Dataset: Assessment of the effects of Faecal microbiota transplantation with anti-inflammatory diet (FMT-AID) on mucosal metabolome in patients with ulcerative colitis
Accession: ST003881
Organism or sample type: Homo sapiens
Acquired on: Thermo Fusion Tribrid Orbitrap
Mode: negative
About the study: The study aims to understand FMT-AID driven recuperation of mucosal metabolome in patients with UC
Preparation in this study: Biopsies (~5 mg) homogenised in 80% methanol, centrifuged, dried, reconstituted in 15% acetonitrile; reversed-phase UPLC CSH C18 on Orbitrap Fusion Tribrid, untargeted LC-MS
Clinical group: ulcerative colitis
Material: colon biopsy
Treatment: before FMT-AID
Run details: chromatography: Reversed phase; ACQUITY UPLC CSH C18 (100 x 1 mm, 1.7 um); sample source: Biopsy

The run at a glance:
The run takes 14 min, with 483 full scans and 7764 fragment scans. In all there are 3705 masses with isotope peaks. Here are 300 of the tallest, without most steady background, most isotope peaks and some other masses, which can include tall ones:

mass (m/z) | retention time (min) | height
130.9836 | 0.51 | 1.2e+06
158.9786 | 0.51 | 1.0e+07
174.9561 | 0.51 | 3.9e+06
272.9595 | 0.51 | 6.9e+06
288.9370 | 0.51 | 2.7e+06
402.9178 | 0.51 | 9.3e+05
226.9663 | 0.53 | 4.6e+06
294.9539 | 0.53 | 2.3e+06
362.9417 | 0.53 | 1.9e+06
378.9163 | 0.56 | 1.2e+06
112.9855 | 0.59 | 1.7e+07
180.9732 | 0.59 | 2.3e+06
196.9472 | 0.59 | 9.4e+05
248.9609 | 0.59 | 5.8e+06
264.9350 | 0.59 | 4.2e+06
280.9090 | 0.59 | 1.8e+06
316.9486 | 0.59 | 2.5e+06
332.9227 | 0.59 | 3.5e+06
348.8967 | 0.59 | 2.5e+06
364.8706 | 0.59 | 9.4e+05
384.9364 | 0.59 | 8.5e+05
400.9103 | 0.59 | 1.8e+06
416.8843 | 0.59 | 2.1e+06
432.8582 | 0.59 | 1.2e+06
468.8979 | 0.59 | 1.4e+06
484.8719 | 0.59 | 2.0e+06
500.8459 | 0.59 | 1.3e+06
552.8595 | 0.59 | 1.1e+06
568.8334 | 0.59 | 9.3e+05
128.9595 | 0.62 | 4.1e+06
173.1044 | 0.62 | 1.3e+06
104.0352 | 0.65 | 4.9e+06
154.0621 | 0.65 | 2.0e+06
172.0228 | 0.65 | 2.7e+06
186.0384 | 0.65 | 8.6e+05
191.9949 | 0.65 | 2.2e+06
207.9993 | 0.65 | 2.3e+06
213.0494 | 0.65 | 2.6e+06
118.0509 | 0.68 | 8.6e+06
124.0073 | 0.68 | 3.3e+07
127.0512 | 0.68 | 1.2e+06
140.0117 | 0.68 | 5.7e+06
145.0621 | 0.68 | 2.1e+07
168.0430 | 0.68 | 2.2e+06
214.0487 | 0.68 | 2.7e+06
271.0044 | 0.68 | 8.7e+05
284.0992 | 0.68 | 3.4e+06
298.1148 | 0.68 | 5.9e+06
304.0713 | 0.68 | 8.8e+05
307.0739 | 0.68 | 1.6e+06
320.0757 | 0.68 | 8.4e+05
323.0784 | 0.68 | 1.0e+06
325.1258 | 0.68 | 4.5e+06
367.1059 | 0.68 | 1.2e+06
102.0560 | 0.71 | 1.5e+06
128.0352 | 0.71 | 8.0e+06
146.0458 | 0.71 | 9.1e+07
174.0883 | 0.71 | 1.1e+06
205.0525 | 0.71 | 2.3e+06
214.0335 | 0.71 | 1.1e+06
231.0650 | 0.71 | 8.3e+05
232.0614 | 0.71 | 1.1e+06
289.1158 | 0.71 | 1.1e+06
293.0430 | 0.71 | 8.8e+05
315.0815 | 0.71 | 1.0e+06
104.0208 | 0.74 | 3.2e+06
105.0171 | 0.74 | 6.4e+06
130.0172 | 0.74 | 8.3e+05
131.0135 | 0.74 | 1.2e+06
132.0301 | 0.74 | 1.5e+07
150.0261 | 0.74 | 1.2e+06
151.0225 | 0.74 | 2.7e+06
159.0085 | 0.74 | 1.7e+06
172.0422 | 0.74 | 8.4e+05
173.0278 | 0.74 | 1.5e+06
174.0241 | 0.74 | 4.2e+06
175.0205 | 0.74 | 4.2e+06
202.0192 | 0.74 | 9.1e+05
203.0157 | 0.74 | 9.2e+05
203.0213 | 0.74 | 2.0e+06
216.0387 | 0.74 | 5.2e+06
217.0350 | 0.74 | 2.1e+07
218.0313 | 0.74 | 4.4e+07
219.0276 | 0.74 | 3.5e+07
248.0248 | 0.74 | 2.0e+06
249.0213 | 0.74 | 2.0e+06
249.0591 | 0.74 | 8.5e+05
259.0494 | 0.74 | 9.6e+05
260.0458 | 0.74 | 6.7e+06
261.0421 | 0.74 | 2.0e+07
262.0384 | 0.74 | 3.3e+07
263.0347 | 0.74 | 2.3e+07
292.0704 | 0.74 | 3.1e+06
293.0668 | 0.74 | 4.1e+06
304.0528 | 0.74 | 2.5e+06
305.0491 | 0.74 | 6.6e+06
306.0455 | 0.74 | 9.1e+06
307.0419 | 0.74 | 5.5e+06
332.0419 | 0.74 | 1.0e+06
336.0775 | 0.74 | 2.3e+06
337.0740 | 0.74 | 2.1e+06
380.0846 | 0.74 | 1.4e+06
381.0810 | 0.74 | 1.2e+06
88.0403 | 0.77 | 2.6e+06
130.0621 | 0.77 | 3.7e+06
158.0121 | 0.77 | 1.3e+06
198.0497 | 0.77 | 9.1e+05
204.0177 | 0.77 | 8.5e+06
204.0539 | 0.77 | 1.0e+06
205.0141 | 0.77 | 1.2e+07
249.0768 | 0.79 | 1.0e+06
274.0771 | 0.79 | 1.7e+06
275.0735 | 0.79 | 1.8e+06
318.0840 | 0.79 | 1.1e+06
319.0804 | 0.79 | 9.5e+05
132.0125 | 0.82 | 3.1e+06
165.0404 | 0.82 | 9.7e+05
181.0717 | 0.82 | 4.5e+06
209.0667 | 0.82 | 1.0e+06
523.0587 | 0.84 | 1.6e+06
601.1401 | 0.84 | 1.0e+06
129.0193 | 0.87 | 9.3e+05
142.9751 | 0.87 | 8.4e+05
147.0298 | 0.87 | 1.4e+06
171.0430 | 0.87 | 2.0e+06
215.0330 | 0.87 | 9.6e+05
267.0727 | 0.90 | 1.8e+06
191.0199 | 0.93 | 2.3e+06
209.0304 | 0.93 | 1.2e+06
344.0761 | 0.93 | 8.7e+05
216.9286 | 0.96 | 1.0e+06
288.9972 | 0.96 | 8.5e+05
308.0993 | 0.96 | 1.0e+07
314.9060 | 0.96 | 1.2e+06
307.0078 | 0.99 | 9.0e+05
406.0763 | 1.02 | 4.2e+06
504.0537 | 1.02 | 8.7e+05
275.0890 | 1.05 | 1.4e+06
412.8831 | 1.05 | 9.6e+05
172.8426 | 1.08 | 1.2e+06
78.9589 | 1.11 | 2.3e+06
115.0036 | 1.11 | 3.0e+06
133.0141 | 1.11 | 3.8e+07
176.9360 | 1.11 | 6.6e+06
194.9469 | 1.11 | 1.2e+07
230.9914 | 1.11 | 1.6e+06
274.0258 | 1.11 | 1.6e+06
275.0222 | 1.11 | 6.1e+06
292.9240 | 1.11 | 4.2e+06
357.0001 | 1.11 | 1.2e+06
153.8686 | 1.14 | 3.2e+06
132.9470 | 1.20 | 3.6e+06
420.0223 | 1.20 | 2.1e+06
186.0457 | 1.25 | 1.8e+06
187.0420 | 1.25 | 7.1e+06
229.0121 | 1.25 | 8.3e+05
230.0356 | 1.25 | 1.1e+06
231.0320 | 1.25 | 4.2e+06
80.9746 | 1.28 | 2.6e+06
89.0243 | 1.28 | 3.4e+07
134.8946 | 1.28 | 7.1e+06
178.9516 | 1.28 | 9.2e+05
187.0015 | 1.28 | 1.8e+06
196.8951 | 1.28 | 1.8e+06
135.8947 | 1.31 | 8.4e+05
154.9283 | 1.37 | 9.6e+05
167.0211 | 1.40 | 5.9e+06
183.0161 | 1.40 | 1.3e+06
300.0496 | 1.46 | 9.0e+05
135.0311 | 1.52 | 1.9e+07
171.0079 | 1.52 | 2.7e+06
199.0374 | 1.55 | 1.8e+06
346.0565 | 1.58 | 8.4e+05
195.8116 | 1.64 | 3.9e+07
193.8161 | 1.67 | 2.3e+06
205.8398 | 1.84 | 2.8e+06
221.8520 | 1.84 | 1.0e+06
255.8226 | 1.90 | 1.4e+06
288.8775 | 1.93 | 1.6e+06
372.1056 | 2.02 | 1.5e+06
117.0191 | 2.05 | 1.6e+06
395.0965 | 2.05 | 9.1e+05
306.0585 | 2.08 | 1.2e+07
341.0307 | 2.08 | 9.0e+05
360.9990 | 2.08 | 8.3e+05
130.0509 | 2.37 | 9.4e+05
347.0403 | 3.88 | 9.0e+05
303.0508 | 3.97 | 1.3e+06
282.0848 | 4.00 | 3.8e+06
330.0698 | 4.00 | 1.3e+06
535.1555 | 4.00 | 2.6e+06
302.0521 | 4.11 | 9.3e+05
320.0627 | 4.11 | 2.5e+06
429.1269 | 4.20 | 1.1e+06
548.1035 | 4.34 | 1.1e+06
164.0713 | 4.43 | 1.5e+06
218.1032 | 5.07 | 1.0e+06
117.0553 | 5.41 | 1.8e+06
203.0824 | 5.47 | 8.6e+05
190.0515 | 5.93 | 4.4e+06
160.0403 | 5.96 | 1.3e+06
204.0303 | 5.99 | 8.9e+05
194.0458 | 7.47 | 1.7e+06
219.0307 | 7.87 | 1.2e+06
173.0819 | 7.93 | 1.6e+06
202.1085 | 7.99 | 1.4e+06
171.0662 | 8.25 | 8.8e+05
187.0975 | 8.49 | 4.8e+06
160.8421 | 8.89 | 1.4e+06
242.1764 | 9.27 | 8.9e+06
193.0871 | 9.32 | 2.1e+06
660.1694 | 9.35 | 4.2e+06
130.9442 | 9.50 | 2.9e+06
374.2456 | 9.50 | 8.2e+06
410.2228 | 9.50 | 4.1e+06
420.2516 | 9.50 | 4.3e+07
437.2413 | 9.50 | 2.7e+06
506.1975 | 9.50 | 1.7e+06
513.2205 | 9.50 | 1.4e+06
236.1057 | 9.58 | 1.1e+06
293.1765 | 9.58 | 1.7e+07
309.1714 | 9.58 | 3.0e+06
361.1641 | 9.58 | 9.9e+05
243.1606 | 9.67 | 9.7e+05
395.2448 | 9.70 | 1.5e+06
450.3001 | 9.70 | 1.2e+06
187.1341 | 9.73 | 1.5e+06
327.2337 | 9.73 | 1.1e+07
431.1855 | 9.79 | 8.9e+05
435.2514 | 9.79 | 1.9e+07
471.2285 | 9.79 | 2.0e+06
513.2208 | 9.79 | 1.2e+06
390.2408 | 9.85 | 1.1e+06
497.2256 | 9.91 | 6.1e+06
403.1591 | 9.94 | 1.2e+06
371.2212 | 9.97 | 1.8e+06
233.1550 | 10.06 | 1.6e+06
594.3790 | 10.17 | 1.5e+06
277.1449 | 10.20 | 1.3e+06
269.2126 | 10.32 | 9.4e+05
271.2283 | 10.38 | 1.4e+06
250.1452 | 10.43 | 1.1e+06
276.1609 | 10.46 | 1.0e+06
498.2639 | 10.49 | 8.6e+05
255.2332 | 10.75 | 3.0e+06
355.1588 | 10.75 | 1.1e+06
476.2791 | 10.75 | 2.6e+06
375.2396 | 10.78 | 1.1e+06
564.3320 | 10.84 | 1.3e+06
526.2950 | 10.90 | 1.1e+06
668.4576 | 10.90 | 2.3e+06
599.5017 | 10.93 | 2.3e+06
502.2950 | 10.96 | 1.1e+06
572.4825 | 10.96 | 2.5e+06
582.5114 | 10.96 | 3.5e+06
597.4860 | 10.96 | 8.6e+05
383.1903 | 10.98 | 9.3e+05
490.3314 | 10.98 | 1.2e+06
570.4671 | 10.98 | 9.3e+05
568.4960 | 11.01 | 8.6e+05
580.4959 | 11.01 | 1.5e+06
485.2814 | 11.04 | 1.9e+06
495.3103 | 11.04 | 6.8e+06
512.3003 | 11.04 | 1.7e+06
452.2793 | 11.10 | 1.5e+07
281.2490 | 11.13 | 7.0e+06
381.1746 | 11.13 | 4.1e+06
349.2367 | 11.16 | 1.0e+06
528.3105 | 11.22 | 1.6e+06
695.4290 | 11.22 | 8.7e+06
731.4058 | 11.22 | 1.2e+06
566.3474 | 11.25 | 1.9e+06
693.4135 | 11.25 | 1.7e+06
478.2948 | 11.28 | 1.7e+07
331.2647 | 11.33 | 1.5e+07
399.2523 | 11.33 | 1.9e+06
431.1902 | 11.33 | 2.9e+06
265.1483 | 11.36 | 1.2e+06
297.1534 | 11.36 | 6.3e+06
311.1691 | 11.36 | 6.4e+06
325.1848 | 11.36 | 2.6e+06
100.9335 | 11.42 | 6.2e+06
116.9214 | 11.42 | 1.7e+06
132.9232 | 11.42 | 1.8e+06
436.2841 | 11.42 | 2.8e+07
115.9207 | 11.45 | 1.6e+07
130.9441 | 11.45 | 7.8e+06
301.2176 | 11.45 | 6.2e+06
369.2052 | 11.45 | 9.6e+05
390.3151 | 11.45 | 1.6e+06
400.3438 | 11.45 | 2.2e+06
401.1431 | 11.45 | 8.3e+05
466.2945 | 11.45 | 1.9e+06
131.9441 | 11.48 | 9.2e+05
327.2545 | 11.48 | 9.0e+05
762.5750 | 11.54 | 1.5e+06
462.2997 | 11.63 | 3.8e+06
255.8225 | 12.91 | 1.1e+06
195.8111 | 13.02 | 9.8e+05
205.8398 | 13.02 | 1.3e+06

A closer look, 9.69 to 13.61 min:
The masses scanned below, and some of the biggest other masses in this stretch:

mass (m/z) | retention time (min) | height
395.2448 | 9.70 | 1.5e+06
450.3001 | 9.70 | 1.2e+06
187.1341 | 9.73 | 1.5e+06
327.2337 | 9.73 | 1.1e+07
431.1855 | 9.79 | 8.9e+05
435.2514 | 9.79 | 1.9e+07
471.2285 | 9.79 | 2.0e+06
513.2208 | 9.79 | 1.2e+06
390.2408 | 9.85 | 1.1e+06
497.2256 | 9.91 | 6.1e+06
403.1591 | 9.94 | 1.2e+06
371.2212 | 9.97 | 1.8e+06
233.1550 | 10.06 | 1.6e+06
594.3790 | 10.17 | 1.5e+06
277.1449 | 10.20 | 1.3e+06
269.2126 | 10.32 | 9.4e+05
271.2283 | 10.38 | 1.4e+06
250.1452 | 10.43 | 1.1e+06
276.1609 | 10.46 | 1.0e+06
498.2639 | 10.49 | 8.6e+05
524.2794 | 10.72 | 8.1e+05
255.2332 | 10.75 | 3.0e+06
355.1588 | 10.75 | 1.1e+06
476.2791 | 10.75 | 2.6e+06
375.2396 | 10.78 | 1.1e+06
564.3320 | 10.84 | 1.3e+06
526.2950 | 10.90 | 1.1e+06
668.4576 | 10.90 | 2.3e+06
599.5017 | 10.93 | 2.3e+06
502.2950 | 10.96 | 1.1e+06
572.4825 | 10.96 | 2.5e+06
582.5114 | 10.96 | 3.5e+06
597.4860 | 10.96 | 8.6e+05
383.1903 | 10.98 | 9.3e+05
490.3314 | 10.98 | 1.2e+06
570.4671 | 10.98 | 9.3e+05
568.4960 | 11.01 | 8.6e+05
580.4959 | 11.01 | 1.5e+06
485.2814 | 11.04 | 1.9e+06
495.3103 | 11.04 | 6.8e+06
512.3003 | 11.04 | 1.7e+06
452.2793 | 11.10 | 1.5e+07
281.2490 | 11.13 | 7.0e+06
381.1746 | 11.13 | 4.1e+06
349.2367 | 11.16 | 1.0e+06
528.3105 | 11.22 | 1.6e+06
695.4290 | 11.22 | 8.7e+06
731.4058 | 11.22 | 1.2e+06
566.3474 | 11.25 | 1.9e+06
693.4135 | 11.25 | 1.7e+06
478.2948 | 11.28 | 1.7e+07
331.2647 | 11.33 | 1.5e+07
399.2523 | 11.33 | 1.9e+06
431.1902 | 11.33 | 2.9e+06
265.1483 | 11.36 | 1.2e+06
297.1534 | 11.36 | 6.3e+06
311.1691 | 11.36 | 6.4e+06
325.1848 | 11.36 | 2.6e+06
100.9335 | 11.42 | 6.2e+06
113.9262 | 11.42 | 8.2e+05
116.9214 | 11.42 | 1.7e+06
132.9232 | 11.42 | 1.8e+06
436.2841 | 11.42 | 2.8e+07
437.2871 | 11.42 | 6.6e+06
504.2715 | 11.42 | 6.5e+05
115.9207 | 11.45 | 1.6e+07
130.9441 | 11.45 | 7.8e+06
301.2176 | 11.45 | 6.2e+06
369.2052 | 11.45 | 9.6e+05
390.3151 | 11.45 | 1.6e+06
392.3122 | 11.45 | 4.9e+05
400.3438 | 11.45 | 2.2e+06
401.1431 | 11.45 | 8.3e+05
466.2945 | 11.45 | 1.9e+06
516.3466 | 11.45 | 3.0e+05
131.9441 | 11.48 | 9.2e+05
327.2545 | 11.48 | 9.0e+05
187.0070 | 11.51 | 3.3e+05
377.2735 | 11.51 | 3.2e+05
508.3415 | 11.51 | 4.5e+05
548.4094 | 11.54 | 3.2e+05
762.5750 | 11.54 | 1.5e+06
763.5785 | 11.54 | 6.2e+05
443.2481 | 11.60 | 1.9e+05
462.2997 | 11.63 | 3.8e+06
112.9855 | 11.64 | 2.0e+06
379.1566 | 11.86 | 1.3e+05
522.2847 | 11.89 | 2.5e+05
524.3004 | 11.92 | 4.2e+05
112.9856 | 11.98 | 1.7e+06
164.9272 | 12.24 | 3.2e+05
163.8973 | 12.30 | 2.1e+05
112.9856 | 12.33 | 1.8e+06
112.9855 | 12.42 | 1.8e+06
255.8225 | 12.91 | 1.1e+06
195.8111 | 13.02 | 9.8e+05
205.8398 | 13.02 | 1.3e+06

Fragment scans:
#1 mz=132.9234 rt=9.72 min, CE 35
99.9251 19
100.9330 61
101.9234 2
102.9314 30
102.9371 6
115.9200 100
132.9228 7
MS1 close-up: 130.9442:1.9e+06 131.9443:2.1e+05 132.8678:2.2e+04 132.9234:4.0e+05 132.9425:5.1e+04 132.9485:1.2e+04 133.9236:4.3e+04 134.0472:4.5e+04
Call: Reads as inorganic or metal-containing ion. Estimated probability 0.80.

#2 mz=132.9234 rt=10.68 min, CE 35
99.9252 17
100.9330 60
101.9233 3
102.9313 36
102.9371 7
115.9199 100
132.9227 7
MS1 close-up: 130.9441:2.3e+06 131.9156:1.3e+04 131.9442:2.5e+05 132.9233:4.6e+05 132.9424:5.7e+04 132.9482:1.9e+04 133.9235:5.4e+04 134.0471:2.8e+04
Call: Reads as inorganic or metal-containing ion. Estimated probability 0.80.

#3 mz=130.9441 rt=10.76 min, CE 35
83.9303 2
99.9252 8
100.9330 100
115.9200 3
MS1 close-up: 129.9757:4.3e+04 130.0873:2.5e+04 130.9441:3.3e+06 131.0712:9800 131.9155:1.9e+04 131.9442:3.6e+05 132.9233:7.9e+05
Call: Reads as inorganic or metal-containing ion. Estimated probability 0.80.

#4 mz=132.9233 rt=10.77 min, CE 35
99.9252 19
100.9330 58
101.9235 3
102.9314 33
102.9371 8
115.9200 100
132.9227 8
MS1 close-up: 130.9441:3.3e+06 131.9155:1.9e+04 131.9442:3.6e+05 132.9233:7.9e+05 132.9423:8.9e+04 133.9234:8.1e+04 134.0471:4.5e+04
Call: Reads as inorganic or metal-containing ion. Estimated probability 0.80.

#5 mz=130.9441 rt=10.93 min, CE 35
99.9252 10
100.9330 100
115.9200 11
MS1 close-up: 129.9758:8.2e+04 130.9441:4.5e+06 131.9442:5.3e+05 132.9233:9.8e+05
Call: Reads as inorganic or metal-containing ion. Estimated probability 0.80.

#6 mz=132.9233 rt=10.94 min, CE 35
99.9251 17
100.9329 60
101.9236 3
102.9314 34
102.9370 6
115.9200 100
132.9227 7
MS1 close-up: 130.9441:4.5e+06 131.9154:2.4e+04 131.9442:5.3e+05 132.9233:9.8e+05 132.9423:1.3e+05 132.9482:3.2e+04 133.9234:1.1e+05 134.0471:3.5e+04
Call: Reads as inorganic or metal-containing ion. Estimated probability 0.80.

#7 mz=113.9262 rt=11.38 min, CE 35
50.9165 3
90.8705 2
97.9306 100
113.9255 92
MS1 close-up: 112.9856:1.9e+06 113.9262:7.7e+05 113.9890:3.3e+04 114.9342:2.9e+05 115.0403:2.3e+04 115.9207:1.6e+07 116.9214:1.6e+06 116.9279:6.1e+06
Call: Reads as inorganic or metal-containing ion. Estimated probability 0.65.

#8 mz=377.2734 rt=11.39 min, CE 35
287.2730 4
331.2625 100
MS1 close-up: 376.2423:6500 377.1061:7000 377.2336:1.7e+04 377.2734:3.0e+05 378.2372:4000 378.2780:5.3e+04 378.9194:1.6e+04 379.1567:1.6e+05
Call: Best ion formula, uncertain: C20H39O6-. The selected precursor is its M+2 isotope peak.

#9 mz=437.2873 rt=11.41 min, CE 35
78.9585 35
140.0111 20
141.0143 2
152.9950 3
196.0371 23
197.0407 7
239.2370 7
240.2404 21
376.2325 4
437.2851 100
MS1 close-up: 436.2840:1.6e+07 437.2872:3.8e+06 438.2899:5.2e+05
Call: Composition C21H43NO6P-; not identified further. Estimated probability 0.98. Class: Glycerophospholipids. The selected precursor is its M+1 isotope peak.

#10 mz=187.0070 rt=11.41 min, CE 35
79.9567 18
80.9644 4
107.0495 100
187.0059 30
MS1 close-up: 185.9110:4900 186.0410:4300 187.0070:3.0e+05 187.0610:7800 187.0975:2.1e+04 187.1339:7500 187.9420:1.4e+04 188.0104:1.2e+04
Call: Likely p-Cresol sulfate, Cc1ccc(OS(=O)(=O)O)cc1 (C7H8O4S, [M-H]-). Estimated probability 0.74. Class: Organic sulfuric acids and derivatives.
Structure candidates for C7H8O4S [M-H]-, most likely first: p-Cresol sulfate, Cc1ccc(OS(=O)(=O)O)cc1, p=74%; o-cresol sulfate, Cc1ccccc1OS(=O)(=O)O, p=5%; none of these, p=21%
Peaks: m/z 107.0495 C7H7O- (loss of SO3); m/z 187.0059 C7H7O4S- precursor

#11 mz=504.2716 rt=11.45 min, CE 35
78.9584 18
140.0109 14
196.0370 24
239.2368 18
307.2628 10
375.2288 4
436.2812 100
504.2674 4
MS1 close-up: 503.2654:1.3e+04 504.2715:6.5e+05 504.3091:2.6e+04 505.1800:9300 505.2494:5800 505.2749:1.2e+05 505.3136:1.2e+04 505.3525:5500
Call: Probably LPE O-16:1, C21H44NO6P, as [M-H+HCOONa]-. Another ion of the same compound would help confirm this. Estimated probability 0.87.
Peaks: m/z 78.9584 O3P-; m/z 239.2368 C16H31O-; m/z 307.2628 C20H35O2-; m/z 436.2812 C21H43NO6P- (loss of CHNaO2); m/z 504.2674 C22H44NNaO8P- precursor

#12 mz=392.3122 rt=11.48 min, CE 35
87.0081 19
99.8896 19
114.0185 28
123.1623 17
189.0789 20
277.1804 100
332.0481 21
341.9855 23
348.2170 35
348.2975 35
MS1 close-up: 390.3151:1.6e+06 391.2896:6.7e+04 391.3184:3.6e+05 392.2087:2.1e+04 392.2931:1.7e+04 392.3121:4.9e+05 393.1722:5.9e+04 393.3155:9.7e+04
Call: Not annotated.

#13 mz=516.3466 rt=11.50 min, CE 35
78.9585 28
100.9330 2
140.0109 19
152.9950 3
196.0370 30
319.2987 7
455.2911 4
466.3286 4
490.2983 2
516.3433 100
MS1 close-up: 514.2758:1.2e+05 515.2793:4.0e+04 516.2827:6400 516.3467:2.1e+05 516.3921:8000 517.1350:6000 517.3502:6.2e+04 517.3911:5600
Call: Composition C27H51NO6P-; not identified further. Estimated probability 0.96.
Peaks: m/z 78.9585 O3P-; m/z 140.0109 C2H7NO4P-; m/z 152.9950 C3H6O5P-; m/z 196.0370 C5H11NO5P-; m/z 319.2987 C22H39O-; m/z 455.2911 C25H44O5P- (loss of C2H7NO); m/z 466.3286 C23H49NO6P- (loss of C4H2); m/z 516.3433 C27H51NO6P- precursor

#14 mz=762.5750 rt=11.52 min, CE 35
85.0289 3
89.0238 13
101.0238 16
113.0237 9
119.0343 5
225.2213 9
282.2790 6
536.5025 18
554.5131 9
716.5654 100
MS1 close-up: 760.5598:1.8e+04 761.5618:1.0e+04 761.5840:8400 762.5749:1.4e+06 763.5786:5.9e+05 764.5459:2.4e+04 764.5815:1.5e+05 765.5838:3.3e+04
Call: Ion C41H80NO11-, likely [M+HCOO]- of C40H79NO9; structure open. Estimated probability 0.93.
Peaks: m/z 89.0238 C3H5O3-; m/z 101.0238 C4H5O3-; m/z 113.0237 C5H5O3-; m/z 119.0343 C4H7O4-; m/z 225.2213 C15H29O-; m/z 282.2790 C18H36NO-; m/z 536.5025 C34H66NO3-; m/z 554.5131 C34H68NO4-; m/z 716.5654 C40H78NO9- (loss of CH2O2)

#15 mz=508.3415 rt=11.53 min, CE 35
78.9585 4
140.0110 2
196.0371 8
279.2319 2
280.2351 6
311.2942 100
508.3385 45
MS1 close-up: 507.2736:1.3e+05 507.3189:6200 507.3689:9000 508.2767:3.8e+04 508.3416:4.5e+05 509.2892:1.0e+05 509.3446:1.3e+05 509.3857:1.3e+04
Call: Fragments are those of a lysophosphatidylethanolamine. Mass fits LPE 20:0, C25H52NO7P, as [M-H]-. The spectrum gives chain length, not branching or attachment site.
Peaks: m/z 196.0371 C5H11NO5P-; m/z 311.2942 C20H39O2-; m/z 508.3385 C25H51NO7P- precursor

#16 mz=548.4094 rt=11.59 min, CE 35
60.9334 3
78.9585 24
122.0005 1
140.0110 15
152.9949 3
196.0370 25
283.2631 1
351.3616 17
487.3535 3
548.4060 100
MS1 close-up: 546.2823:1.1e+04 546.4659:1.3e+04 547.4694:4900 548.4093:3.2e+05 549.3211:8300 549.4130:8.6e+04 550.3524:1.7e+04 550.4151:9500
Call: Composition C29H59NO6P-; not identified further. Estimated probability 0.99. Class: Glycerophospholipids.
Peaks: m/z 78.9585 O3P-; m/z 122.0005 C2H5NO3P-; m/z 140.0110 C2H7NO4P-; m/z 152.9949 C3H6O5P-; m/z 196.0370 C5H11NO5P-; m/z 283.2631 C18H35O2-; m/z 351.3616 C24H47O-; m/z 487.3535 C27H52O5P- (loss of C2H7NO); m/z 548.4060 C29H59NO6P- precursor

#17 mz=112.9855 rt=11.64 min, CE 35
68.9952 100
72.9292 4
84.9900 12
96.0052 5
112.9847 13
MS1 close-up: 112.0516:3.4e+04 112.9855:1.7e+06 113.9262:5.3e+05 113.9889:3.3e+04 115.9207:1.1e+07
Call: Composition C2F3O2-; not identified further. Estimated probability 0.96.
Peaks: m/z 68.9952 CF3- (loss of CO2); m/z 84.9900 CF3O- (loss of CO); m/z 112.9847 C2F3O2- precursor

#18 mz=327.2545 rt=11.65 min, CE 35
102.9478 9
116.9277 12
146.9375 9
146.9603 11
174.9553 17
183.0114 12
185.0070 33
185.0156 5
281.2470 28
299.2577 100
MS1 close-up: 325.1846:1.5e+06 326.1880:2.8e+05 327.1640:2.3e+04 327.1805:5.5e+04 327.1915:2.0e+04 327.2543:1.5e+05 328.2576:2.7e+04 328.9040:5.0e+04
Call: Composition C19H35O4-; not identified further. Estimated probability 1.00.
Peaks: m/z 281.2470 C18H33O2- (loss of CH2O2); m/z 299.2577 C18H35O3- (loss of CO)

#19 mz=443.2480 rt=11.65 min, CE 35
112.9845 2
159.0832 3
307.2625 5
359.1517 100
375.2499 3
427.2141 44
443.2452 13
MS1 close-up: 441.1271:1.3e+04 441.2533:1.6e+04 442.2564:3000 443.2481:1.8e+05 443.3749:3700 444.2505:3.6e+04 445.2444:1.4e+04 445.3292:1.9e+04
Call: Ranked ion formulas (unconfirmed): C23H39O6S- 0.52. Top candidate: [M-H]- of C23H40O6S. Under C23H39O6S-: peaks explained: 427.2141 C22H35O6S-, 359.1517 C17H27O6S-, 307.2625 C20H35O2-.

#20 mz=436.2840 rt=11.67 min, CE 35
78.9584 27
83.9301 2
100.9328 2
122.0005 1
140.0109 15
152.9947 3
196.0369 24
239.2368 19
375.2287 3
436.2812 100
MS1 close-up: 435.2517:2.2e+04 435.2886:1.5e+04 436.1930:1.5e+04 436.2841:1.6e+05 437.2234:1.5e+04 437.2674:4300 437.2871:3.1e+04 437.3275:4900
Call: This mass peaks at the same time as that of scan 11, and the two masses fit one molecule, C21H44NO6P, as [M-H+HCOONa]- there and [M-H]- here. So this ion is probably C21H43NO6P-.
Peaks: m/z 78.9584 O3P-; m/z 122.0005 C2H5NO3P-; m/z 140.0109 C2H7NO4P-; m/z 152.9947 C3H6O5P-; m/z 196.0369 C5H11NO5P-; m/z 239.2368 C16H31O-; m/z 375.2287 C19H36O5P- (loss of C2H7NO); m/z 436.2812 C21H43NO6P- precursor

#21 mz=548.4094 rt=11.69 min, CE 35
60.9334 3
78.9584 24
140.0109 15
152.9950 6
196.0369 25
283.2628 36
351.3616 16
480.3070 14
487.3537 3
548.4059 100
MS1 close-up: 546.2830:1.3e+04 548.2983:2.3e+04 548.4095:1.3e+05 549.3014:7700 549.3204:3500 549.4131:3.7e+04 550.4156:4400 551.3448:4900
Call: Composition C29H59NO6P-; not identified further. Estimated probability 0.99. Class: Glycerophospholipids.
Peaks: m/z 78.9584 O3P-; m/z 140.0109 C2H7NO4P-; m/z 152.9950 C3H6O5P-; m/z 196.0369 C5H11NO5P-; m/z 283.2628 C18H35O2-; m/z 351.3616 C24H47O-; m/z 487.3537 C27H52O5P- (loss of C2H7NO); m/z 548.4059 C29H59NO6P- precursor

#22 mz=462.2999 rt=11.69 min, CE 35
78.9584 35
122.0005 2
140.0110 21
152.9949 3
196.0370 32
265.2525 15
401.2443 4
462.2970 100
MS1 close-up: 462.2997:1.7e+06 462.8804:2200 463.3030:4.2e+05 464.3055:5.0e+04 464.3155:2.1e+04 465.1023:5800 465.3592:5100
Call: Composition C23H45NO6P-; not identified further. Estimated probability 1.00. Class: Glycerophospholipids.
Peaks: m/z 78.9584 O3P-; m/z 122.0005 C2H5NO3P-; m/z 140.0110 C2H7NO4P-; m/z 152.9949 C3H6O5P-; m/z 196.0370 C5H11NO5P-; m/z 265.2525 C18H33O-; m/z 401.2443 C21H38O5P- (loss of C2H7NO); m/z 462.2970 C23H45NO6P- precursor

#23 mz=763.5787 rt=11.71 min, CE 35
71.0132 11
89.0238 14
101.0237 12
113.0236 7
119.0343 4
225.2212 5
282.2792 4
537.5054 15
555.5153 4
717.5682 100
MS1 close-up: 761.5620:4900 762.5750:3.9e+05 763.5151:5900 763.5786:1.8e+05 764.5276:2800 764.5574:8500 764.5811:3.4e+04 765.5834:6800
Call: Composition C41H80NO11-; not identified further. The selected precursor is its M+1 isotope peak.

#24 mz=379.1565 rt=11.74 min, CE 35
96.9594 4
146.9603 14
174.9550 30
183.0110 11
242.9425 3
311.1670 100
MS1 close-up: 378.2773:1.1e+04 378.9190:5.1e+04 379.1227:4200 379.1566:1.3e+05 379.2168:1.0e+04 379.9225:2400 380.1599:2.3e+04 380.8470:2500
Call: Ion C18H28NaO5S-, likely [M-H+HCOONa]- of C17H28O3S; structure open. Estimated probability 0.90. Class: Benzene and substituted derivatives. Another ion of the same compound would help confirm this.
Peaks: m/z 183.0110 C8H7O3S-; m/z 311.1670 C17H27O3S- (loss of CHNaO2)

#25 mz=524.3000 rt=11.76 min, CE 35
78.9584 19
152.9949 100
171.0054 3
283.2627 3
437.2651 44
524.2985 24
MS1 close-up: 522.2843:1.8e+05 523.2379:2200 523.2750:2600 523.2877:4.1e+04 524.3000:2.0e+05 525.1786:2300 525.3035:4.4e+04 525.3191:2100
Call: LPS 18:0, C24H48NO9P, [M-H]- (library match). (lysophosphatidylserine).
Peaks: m/z 78.9584 O3P-; m/z 152.9949 C3H6O5P-; m/z 171.0054 C3H8O6P-; m/z 283.2627 C18H35O2-; m/z 437.2651 C21H42O7P- (loss of C3H5NO2); m/z 524.2985 C24H47NO9P- precursor

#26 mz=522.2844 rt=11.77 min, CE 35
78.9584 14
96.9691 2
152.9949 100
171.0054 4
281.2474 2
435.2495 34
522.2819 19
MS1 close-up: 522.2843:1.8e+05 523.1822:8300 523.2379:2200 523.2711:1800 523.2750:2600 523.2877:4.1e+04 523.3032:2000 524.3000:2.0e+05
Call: C24H46NO9P, seen as [M-H]-: LPS 18:1. Double-bond position and branching are not determined. (lysophosphatidylserine).
Peaks: m/z 78.9584 O3P-; m/z 96.9691 H2O4P-; m/z 152.9949 C3H6O5P-; m/z 171.0054 C3H8O6P-; m/z 281.2474 C18H33O2-; m/z 435.2495 C21H40O7P- (loss of C3H5NO2); m/z 522.2819 C24H45NO9P- precursor

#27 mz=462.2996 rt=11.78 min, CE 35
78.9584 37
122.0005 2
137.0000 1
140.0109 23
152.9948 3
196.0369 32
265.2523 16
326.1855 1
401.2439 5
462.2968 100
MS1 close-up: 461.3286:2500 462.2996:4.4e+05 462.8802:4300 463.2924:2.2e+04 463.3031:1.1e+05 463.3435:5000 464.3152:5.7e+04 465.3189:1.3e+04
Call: Composition C23H45NO6P-; not identified further. Estimated probability 1.00. Class: Glycerophospholipids.
Peaks: m/z 78.9584 O3P-; m/z 122.0005 C2H5NO3P-; m/z 140.0109 C2H7NO4P-; m/z 152.9948 C3H6O5P-; m/z 196.0369 C5H11NO5P-; m/z 265.2523 C18H33O-; m/z 401.2439 C21H38O5P- (loss of C2H7NO); m/z 462.2968 C23H45NO6P- precursor

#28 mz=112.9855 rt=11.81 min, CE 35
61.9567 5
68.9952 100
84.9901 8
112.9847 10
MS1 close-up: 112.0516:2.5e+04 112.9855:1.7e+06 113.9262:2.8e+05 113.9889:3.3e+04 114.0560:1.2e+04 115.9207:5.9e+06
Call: Composition C2F3O2-; not identified further. Estimated probability 0.92. Class: Carboxylic acids and derivatives.
Peaks: m/z 68.9952 CF3- (loss of CO2); m/z 84.9901 CF3O- (loss of CO); m/z 112.9847 C2F3O2- precursor

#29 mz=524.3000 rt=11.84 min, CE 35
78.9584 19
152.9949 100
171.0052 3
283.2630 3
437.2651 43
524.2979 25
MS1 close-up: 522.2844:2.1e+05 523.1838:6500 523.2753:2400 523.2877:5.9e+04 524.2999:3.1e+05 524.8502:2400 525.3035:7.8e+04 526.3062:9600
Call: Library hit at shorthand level: LPS 18:0 | C24H48NO9P | [M-H]-.
Peaks: m/z 78.9584 O3P-; m/z 152.9949 C3H6O5P-; m/z 171.0052 C3H8O6P-; m/z 283.2630 C18H35O2-; m/z 437.2651 C21H42O7P- (loss of C3H5NO2); m/z 524.2979 C24H47NO9P- precursor

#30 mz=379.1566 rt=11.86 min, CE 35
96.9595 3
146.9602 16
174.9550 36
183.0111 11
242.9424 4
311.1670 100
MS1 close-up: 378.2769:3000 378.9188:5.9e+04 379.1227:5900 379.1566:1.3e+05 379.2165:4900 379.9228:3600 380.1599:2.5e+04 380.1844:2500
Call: Ion C18H28NaO5S-, likely [M-H+HCOONa]- of C17H28O3S; structure open. Another ion of the same compound would help confirm this. Estimated probability 0.90.
Peaks: m/z 183.0111 C8H7O3S-; m/z 311.1670 C17H27O3S- (loss of CHNaO2)

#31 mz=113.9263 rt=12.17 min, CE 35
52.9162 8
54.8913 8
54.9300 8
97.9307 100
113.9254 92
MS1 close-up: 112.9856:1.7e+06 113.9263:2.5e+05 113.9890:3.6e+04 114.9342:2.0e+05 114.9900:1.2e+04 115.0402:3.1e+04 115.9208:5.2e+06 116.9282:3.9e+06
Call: Reads as inorganic or metal-containing ion. Estimated probability 0.65.

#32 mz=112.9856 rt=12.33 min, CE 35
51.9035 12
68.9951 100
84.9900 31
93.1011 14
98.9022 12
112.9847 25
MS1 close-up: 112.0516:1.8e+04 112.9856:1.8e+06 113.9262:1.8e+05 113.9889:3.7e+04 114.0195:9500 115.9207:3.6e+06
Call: Composition C2F3O2-; not identified further. Estimated probability 1.00. Class: Carboxylic acids and derivatives.
Peaks: m/z 68.9951 CF3- (loss of CO2); m/z 84.9900 CF3O- (loss of CO); m/z 112.9847 C2F3O2- precursor

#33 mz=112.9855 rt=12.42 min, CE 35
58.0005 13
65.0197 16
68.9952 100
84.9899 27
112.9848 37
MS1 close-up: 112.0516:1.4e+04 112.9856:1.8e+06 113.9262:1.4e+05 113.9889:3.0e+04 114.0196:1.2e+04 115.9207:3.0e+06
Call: Composition C2F3O2-; not identified further. Estimated probability 0.99.
Peaks: m/z 68.9952 CF3- (loss of CO2); m/z 84.9899 CF3O- (loss of CO); m/z 112.9848 C2F3O2- precursor

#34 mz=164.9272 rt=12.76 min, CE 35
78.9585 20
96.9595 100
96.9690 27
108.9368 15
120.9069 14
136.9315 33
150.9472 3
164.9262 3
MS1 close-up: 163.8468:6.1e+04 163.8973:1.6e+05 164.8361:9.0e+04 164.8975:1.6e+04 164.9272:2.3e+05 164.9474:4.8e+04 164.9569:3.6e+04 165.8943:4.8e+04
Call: Reads as inorganic or metal-containing ion. Estimated probability 0.80.

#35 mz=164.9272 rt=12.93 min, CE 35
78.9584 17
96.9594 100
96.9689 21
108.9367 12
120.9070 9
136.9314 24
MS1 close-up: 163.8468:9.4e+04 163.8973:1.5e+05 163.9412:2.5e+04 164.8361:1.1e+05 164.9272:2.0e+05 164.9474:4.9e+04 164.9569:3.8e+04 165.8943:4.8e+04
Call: Reads as inorganic or metal-containing ion. Estimated probability 0.80. The spectrum may be mixed.

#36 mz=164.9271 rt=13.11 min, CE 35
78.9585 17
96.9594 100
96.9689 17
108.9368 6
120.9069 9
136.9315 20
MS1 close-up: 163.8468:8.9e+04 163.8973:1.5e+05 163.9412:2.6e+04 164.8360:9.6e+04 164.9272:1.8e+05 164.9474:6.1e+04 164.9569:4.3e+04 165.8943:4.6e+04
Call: Reads as inorganic or metal-containing ion. Estimated probability 0.80. The spectrum may be mixed.

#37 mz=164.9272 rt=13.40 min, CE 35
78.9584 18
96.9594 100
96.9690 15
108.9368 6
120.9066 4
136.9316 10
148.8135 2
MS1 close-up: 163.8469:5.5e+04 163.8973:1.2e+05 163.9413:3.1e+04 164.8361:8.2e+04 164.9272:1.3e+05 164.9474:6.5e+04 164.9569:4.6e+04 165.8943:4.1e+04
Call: Reads as inorganic or metal-containing ion. Estimated probability 0.80. The spectrum may be mixed.

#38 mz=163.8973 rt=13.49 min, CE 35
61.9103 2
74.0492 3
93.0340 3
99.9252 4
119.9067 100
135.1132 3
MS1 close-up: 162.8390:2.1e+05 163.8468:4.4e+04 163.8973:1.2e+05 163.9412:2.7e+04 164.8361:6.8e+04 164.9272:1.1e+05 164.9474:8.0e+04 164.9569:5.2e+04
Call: Reads as inorganic or metal-containing ion. Estimated probability 0.80.

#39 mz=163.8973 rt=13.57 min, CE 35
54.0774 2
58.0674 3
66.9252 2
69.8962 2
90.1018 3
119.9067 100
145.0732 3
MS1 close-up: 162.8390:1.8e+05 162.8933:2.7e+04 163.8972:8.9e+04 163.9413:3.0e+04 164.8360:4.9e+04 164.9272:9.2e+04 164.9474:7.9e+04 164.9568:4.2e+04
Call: Reads as inorganic or metal-containing ion. Estimated probability 0.65.

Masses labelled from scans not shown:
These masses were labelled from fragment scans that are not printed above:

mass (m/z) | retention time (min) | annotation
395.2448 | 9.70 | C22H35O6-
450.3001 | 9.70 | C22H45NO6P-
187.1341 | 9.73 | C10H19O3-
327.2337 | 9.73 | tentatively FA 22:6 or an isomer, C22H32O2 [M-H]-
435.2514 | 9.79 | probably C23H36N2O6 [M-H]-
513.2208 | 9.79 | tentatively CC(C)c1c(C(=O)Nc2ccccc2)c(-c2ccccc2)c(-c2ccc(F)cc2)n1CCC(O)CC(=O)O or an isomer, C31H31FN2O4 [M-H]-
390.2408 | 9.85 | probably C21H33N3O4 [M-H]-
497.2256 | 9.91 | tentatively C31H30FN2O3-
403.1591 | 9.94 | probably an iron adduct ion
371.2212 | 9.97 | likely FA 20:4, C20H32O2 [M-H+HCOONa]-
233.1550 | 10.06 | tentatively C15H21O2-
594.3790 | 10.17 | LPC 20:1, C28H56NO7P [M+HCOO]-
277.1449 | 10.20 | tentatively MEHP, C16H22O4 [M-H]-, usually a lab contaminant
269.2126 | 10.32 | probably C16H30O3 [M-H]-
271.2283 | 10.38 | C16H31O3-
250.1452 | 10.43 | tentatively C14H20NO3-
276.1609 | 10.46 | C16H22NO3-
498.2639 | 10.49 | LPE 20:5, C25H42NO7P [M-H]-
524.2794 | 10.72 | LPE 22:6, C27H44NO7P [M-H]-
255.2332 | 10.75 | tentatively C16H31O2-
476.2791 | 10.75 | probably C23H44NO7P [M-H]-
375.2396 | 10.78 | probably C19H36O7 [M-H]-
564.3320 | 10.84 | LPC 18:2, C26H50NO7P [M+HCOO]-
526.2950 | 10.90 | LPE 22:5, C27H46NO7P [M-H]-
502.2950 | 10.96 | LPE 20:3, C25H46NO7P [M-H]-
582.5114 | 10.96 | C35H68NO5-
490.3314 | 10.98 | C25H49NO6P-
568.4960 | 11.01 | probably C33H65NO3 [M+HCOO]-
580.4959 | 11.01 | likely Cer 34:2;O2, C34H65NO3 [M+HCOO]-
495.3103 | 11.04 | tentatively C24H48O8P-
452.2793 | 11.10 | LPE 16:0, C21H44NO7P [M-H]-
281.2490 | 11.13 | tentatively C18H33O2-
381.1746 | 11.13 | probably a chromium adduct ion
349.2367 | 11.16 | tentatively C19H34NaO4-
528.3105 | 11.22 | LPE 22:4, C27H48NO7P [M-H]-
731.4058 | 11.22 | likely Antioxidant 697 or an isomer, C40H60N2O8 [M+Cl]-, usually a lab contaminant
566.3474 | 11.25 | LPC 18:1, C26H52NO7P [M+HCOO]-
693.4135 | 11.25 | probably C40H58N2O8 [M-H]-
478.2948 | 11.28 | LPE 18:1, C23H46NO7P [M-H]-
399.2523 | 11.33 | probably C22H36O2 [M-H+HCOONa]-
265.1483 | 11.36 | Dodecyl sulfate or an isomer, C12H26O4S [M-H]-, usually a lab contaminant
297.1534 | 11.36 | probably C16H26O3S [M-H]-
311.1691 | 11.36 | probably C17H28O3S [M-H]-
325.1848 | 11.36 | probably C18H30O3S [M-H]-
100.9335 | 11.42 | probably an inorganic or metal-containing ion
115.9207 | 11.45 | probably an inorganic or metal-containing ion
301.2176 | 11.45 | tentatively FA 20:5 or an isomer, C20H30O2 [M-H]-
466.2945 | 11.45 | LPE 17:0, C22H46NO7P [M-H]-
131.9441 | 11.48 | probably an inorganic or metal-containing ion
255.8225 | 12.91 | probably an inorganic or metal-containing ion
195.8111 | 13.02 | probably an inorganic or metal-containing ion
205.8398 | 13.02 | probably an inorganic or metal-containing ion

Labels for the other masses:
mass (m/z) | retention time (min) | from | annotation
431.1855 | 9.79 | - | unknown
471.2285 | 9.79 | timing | probably [M+Cl]- of the molecule that gives 435.2514 (C23H36N2O6)
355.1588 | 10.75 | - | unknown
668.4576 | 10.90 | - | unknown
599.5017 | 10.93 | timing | probably [M+NO3]- of the molecule that gives 582.5114 (C34H67NO3)
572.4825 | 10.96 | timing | probably [M+Cl]- of the molecule that gives 582.5114 (C34H67NO3)
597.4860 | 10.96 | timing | probably [M+NO3]- of the molecule that gives 580.4959 (likely Cer 34:2;O2)
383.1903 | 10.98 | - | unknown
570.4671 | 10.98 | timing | probably [M+Cl]- of the molecule that gives 580.4959 (likely Cer 34:2;O2)
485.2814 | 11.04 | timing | probably [M+Cl]- of the molecule that gives 495.3103 (tentatively C23H47O6P)
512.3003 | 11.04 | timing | probably [M+NO3]- of the molecule that gives 495.3103 (tentatively C23H47O6P)
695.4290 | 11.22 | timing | probably [M-H]- of the molecule that gives 731.4058 (likely Antioxidant 697 or an isomer), usually a lab contaminant
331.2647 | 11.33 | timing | probably [M-H]- of the molecule that gives 399.2523 (C22H36O2)
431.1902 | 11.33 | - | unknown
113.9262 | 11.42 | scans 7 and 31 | probably an inorganic or metal-containing ion
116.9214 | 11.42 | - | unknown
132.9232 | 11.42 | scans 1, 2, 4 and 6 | probably an inorganic or metal-containing ion
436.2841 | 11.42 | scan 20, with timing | probably [M-H]- of the molecule that gives 504.2715 (likely LPE O-16:1)
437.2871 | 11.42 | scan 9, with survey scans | probably an isotope peak of 436.2841
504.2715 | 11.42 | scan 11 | likely LPE O-16:1, C21H44NO6P [M-H+HCOONa]-
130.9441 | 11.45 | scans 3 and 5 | probably an inorganic or metal-containing ion
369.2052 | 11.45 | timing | probably [M-H+HCOONa]- of the molecule that gives 301.2176 (tentatively FA 20:5 or an isomer)
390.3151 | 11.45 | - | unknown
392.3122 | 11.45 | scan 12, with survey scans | probably an isotope peak of 390.3151
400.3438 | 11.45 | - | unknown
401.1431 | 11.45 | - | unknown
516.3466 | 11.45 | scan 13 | C27H51NO6P-
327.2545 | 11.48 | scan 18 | C19H35O4-
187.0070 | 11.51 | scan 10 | likely p-Cresol sulfate, C7H8O4S [M-H]-
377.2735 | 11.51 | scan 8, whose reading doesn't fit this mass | unknown
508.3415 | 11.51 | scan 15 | LPE 20:0, C25H52NO7P [M-H]-
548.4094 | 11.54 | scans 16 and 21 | C29H59NO6P-
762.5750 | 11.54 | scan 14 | probably C40H79NO9 [M+HCOO]-
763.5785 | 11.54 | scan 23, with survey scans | probably an isotope peak of 762.5750
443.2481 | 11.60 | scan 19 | unknown
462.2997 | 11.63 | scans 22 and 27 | C23H45NO6P-
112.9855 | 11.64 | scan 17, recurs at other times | C2F3O2- (perhaps background, or a peak's tail)
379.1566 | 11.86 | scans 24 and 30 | probably C17H28O3S [M-H+HCOONa]-
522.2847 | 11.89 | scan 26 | putatively LPS 18:1, C24H46NO9P [M-H]-
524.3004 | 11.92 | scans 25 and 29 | putatively LPS 18:0, C24H48NO9P [M-H]-
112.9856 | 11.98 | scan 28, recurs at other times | C2F3O2- (perhaps background, or a peak's tail)
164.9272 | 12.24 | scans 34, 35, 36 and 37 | probably an inorganic or metal-containing ion
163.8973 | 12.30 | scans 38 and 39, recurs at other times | probably an inorganic or metal-containing ion (perhaps background, or a peak's tail)
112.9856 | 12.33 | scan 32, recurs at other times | C2F3O2- (perhaps background, or a peak's tail)
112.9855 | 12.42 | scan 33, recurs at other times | C2F3O2- (perhaps background, or a peak's tail)

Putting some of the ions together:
- At 9.79 min, 2 masses probably come from one molecule, C23H36N2O6: 435.2514 [M-H]- and 471.2285 [M+Cl]-.
- At 10.96 min, 3 masses probably come from one molecule, C34H67NO3: 582.5114 [M+HCOO]-, 572.4825 [M+Cl]- and 599.5017 [M+NO3]-.
- At 11.01 min, 3 masses probably come from one molecule, likely Cer 34:2;O2 (C34H65NO3): 580.4959 [M+HCOO]-, 570.4671 [M+Cl]- and 597.4860 [M+NO3]-.
- At 11.04 min, 3 masses probably come from one molecule, C23H47O6P: 495.3103 [M+HCOO]-, 485.2814 [M+Cl]- and 512.3003 [M+NO3]-.
- At 11.22 min, 2 masses probably come from one molecule, likely Antioxidant 697 or an isomer (C40H60N2O8), usually a lab contaminant: 731.4058 [M+Cl]- and 695.4290 [M-H]-.
- At 11.33 min, 2 masses probably come from one molecule, C22H36O2: 399.2523 [M-H+HCOONa]- and 331.2647 [M-H]-.
- At 11.42 min, 2 masses probably come from one molecule, likely LPE O-16:1 (C21H44NO6P): 504.2715 [M-H+HCOONa]- and 436.2841 [M-H]-.
- At 11.45 min, 2 masses probably come from one molecule, tentatively FA 20:5 or an isomer (C20H30O2): 301.2176 [M-H]- and 369.2052 [M-H+HCOONa]-.